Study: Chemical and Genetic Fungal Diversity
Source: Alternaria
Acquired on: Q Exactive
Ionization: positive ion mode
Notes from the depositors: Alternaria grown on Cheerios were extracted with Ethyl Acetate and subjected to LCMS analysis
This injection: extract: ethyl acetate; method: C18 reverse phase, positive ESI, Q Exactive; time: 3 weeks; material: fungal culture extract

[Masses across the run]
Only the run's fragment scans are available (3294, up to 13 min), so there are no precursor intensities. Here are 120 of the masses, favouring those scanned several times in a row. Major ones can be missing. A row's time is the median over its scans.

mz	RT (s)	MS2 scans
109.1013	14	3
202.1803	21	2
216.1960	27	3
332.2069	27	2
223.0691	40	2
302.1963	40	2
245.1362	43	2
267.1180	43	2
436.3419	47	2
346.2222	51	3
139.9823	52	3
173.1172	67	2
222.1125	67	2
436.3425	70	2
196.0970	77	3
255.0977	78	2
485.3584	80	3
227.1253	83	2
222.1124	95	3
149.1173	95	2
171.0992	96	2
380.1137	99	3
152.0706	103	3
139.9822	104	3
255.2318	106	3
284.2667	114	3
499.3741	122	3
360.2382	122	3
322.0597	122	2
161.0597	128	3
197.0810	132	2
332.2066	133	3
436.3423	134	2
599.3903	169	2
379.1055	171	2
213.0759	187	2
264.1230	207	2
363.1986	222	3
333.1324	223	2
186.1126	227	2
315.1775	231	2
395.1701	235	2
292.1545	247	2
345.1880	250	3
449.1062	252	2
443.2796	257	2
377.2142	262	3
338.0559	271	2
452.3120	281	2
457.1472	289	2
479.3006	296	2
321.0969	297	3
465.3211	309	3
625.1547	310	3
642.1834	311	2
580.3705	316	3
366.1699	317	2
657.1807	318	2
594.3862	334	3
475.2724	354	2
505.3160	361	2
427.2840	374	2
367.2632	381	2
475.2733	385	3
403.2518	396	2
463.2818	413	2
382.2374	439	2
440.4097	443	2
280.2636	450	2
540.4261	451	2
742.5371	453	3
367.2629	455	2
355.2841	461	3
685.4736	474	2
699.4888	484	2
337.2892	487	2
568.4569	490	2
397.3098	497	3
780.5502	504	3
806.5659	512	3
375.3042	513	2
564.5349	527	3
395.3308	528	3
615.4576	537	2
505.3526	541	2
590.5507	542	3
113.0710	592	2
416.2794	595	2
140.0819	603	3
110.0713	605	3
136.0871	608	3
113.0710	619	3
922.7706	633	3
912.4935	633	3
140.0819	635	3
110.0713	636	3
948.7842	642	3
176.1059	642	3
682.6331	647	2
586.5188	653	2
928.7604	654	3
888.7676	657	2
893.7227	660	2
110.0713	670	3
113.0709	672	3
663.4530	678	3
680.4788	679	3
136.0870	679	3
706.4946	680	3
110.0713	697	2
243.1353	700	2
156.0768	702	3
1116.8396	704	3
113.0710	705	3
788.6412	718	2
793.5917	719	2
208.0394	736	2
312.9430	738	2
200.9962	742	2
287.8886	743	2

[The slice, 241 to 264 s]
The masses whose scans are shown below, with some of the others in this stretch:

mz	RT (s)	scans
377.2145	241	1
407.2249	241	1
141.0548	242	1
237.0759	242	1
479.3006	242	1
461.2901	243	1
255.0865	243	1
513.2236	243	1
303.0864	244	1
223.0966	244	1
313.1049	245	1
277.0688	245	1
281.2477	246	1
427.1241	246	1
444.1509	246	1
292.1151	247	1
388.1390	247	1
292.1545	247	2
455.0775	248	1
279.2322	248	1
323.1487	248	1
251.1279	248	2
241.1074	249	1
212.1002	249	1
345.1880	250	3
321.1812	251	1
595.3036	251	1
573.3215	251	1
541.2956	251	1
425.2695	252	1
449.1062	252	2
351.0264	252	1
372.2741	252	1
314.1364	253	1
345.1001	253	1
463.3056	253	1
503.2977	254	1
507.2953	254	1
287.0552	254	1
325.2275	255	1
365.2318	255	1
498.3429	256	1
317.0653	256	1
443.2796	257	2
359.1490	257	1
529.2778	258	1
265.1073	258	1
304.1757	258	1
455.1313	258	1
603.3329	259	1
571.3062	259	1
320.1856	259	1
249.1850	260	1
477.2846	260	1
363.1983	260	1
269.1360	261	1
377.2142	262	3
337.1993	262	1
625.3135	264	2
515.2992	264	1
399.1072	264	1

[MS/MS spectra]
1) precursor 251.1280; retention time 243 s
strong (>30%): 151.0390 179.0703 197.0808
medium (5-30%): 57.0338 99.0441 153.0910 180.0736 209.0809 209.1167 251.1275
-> Likely formula C14H18O4 ([M+H]+, ion C14H19O4+).

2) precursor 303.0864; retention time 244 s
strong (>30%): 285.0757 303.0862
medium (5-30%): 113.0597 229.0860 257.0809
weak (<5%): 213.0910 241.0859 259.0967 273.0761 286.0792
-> Likely formula C16H14O6 ([M+H]+, ion C16H15O6+).

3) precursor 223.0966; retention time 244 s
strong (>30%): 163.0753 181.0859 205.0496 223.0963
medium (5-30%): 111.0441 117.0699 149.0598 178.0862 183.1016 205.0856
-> The ion is C12H15O4+.

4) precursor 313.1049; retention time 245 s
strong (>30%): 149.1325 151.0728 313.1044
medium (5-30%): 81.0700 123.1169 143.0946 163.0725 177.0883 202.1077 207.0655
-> Ion formula probably C16H18NaO5+.

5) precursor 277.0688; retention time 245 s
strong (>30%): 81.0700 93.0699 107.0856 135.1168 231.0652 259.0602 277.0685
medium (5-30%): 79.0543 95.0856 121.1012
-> The ion is C12H14NaO6+. This ion alone may not settle the call.

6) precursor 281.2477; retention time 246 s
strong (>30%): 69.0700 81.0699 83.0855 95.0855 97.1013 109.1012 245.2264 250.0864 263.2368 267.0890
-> The ion is C18H33O2+. Class: Fatty Acyls.

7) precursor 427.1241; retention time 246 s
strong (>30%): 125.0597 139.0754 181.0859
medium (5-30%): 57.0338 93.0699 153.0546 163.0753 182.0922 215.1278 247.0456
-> Ion formula probably C20H27O6S2+. This ion alone may not settle the call.

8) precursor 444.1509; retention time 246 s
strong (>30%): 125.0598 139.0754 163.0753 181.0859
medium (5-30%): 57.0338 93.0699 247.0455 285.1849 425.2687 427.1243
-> Ion formula probably C20H30NO6S2+. This ion alone may not settle the call.

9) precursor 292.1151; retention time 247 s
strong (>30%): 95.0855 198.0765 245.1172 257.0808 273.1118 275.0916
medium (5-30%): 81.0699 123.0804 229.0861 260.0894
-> Ion formula probably C13H19NNaO5+. This scan alone may not settle the call.

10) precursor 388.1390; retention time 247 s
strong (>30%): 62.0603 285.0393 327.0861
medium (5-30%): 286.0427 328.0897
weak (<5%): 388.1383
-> Level 4: C20H22NO7+.

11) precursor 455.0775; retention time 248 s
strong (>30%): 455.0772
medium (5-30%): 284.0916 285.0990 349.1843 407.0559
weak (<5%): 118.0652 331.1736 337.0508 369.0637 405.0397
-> By mass alone: 118.0652 C8H8N+.

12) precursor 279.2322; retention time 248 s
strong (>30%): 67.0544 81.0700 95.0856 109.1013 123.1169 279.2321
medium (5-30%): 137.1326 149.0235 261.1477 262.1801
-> The ion is C18H31O2+. Class: Fatty Acyls.

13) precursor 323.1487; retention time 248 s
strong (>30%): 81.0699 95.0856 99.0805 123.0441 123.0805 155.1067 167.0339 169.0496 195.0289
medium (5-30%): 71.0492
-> [M+H]+ of C17H22O6; best candidate, uncertain: COC1CCCC(C)OC(=O)Cc2cc(O)cc(O)c2C(=O)C1.
Ranked candidates for C17H22O6 [M+H]+: 58% COC1CCCC(C)OC(=O)Cc2cc(O)cc(O)c2C(=O)C1 | 5% COC1CCC(=O)c2c(O)cc(O)cc2CC(=O)OC(C)CC1 | 37% not listed

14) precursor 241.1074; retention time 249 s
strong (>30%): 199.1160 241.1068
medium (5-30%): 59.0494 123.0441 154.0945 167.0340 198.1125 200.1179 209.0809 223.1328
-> Ion formula probably C12H17O5+. Some main peaks are unassigned, so the spectrum may be mixed.

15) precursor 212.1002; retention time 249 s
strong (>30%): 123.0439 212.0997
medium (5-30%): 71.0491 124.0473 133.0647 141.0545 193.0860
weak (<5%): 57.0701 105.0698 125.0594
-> Ranked ion formulas (unconfirmed): C7H15N3NaO3+, score 0.10. By mass alone: 71.0491 C4H7O+.

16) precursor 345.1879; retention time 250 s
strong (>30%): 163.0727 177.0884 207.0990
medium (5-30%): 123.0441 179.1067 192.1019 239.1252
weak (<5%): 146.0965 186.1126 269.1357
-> Ion formula probably C13H25N6O5+. This ion alone may not settle the call.

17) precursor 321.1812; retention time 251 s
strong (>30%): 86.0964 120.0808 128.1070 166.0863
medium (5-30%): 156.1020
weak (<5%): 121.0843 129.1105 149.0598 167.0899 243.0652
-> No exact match. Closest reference: Valylphenylalanine, CC(C)C(N)C(=O)NC(Cc1ccccc1)C(=O)O ([M+H]+ 265.1547), shifted by +56.0262 (+C3H4O). That gives C17H24N2O4 ([M+H]+). The formula is firmer than the structure.

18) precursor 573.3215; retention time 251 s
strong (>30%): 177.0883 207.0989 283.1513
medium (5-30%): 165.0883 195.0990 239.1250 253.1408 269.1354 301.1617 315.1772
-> Ion formula probably C36H45O6+. This ion alone may not settle the call. Some main peaks are unassigned, so the spectrum may be mixed.

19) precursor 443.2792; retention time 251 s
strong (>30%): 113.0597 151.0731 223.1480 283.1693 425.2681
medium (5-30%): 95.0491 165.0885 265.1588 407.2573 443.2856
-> The ion is C27H39O5+.

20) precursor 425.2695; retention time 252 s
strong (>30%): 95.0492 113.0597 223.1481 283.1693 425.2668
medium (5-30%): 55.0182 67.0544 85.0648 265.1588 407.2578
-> The ion is C27H37O4+.

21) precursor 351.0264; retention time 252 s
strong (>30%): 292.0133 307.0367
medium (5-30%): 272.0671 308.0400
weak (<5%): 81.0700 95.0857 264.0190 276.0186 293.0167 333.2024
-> Ion formula probably C16H12ClO7+.

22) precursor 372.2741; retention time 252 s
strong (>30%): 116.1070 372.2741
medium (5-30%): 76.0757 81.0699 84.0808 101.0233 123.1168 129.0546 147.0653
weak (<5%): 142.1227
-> Likely formula C20H37NO5 ([M+H]+, ion C20H38NO5+). Class: Fatty Acyls.
Ranked candidates for C20H37NO5 [M+H]+: 13% CCOC(=O)CCCCC(=O)OC1CC(C)(C)N(CCOC)C(C)(C)C1 (in silico) | 87% not listed

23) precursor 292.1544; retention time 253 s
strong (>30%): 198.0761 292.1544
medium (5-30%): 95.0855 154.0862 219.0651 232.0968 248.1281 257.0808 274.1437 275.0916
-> Likely formula C16H21NO4 ([M+H]+, ion C16H22NO4+).

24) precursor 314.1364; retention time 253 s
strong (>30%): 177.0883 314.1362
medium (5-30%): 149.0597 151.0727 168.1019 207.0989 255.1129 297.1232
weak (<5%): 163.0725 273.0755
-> Ion formula probably C16H21NNaO4+. This scan alone may not settle the call.

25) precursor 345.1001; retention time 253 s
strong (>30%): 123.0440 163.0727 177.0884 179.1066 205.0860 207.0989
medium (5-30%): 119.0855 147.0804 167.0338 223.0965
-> Likely formula C15H20O7S ([M+H]+, ion C15H21O7S+).

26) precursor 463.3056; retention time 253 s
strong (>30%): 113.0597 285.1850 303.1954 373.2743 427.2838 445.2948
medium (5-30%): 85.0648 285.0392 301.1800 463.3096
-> The ion is C27H43O6+. Class: Steroids and steroid derivatives.

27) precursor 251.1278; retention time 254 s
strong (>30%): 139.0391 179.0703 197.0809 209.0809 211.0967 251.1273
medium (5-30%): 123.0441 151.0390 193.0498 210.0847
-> Likely formula C14H18O4 ([M+H]+, ion C14H19O4+).

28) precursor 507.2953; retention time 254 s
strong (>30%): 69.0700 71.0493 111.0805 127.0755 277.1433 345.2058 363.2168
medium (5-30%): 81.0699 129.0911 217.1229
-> Ion formula probably C28H43O8+.

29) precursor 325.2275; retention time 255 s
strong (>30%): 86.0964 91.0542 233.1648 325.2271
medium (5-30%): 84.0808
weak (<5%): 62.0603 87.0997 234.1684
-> C21H29N2O, seen as [M]+. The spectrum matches Denatonium, CC[N+](CC)(CC(=O)Nc1c(C)cccc1C)Cc1ccccc1 (MSI level 2). Regioisomers cannot be ruled out by MS2. Belongs to Organic acids and derivatives > Carboxylic acids and derivatives.

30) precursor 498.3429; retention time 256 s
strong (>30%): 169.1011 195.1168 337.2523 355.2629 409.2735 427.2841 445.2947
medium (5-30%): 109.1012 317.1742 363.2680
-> Likely formula C27H44O7 ([M+NH4]+, ion C27H48NO7+). Class: Steroids and steroid derivatives.

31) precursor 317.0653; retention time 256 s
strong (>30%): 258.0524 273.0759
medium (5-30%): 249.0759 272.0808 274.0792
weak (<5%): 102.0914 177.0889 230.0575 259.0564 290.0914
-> The ion is C16H13O7+.

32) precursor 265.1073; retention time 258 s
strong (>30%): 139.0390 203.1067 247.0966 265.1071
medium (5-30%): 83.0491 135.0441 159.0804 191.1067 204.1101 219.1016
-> The ion is C14H17O5+.

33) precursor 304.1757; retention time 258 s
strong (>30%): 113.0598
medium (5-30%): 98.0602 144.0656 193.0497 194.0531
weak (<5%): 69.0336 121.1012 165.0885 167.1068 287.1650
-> The ion is C14H26NO6+. Class: Carboxylic acids and derivatives.

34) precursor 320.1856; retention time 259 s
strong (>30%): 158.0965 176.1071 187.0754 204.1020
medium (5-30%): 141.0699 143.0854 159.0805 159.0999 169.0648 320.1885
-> The ion is C18H26NO4+. Class: Carboxylic acids and derivatives.

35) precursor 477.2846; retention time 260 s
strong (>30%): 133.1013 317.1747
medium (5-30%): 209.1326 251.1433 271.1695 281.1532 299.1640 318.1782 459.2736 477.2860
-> The ion is C27H41O7+.

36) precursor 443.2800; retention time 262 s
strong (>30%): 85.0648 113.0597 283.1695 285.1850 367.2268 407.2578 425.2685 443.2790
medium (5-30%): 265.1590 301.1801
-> The ion is C27H39O5+. Class: Steroids and steroid derivatives.

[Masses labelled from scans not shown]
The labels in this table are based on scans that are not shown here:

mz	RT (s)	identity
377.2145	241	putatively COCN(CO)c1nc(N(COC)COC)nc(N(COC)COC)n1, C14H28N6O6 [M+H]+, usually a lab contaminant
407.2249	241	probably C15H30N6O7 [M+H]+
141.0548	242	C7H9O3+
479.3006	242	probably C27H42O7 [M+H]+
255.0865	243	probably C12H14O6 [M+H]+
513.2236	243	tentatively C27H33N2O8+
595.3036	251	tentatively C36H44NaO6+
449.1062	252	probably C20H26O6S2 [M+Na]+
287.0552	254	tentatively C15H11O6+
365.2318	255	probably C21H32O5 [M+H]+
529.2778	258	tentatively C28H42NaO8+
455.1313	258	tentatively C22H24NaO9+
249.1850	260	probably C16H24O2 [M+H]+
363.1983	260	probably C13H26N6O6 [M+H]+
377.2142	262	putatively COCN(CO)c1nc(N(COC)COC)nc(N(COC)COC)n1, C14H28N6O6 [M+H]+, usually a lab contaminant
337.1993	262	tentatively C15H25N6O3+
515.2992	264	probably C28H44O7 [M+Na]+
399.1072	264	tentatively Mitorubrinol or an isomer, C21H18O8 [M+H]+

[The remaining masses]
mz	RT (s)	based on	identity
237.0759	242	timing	probably [M+H-H2O]+ of the molecule that gives 255.0865 (C12H14O6)
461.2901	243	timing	probably [M+H-H2O]+ of the molecule that gives 479.3006 (C27H42O7)
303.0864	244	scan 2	probably C16H14O6 [M+H]+
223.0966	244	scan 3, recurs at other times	C12H15O4+ (perhaps background, or a peak's tail)
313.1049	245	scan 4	tentatively C16H18NaO5+
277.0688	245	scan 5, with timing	probably [M+Na]+ of the molecule that gives 255.0865 (C12H14O6)
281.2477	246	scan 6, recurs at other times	C18H33O2+ (perhaps background, or a peak's tail)
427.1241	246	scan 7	tentatively C20H27O6S2+
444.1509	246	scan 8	tentatively C20H30NO6S2+
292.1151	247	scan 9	tentatively C13H19NNaO5+
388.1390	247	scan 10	C20H22NO7+
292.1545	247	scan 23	probably C16H21NO4 [M+H]+
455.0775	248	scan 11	no label
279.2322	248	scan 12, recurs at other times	C18H31O2+ (perhaps background, or a peak's tail)
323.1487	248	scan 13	tentatively COC1CCCC(C)OC(=O)Cc2cc(O)cc(O)c2C(=O)C1, C17H22O6 [M+H]+
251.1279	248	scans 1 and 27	probably C14H18O4 [M+H]+
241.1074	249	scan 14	tentatively C12H17O5+ (the spectrum may be mixed)
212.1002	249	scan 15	no label
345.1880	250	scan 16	tentatively C13H25N6O5+
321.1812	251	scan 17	probably C17H24N2O4 [M+H]+
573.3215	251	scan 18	tentatively C36H45O6+ (the spectrum may be mixed)
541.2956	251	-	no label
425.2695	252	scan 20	C27H37O4+
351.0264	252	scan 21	tentatively C16H12ClO7+
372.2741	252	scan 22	probably C20H37NO5 [M+H]+
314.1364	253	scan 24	tentatively C16H21NNaO4+
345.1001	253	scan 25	probably C15H20O7S [M+H]+
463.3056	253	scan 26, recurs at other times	C27H43O6+ (perhaps background, or a peak's tail)
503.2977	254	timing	probably [M+Na]+ of the molecule that gives 498.3429 (C27H44O7)
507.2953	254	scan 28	tentatively C28H43O8+
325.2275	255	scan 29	putatively Denatonium, C21H29N2O [M]+, usually a lab contaminant
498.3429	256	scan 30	probably C27H44O7 [M+NH4]+
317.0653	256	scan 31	C16H13O7+
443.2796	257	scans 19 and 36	C27H39O5+
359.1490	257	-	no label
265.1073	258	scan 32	C14H17O5+
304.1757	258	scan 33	C14H26NO6+
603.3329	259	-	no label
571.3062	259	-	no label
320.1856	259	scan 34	C18H26NO4+
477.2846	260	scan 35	C27H41O7+
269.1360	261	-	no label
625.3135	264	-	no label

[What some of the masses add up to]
- At 242 s, 2 masses probably come from one molecule, C27H42O7: 479.3006 [M+H]+ and 461.2901 [M+H-H2O]+.
- At 243 s, 3 masses probably come from one molecule, C12H14O6: 255.0865 [M+H]+, 277.0688 [M+Na]+ and 237.0759 [M+H-H2O]+.
- At 256 s, 2 masses probably come from one molecule, C27H44O7: 498.3429 [M+NH4]+ and 503.2977 [M+Na]+.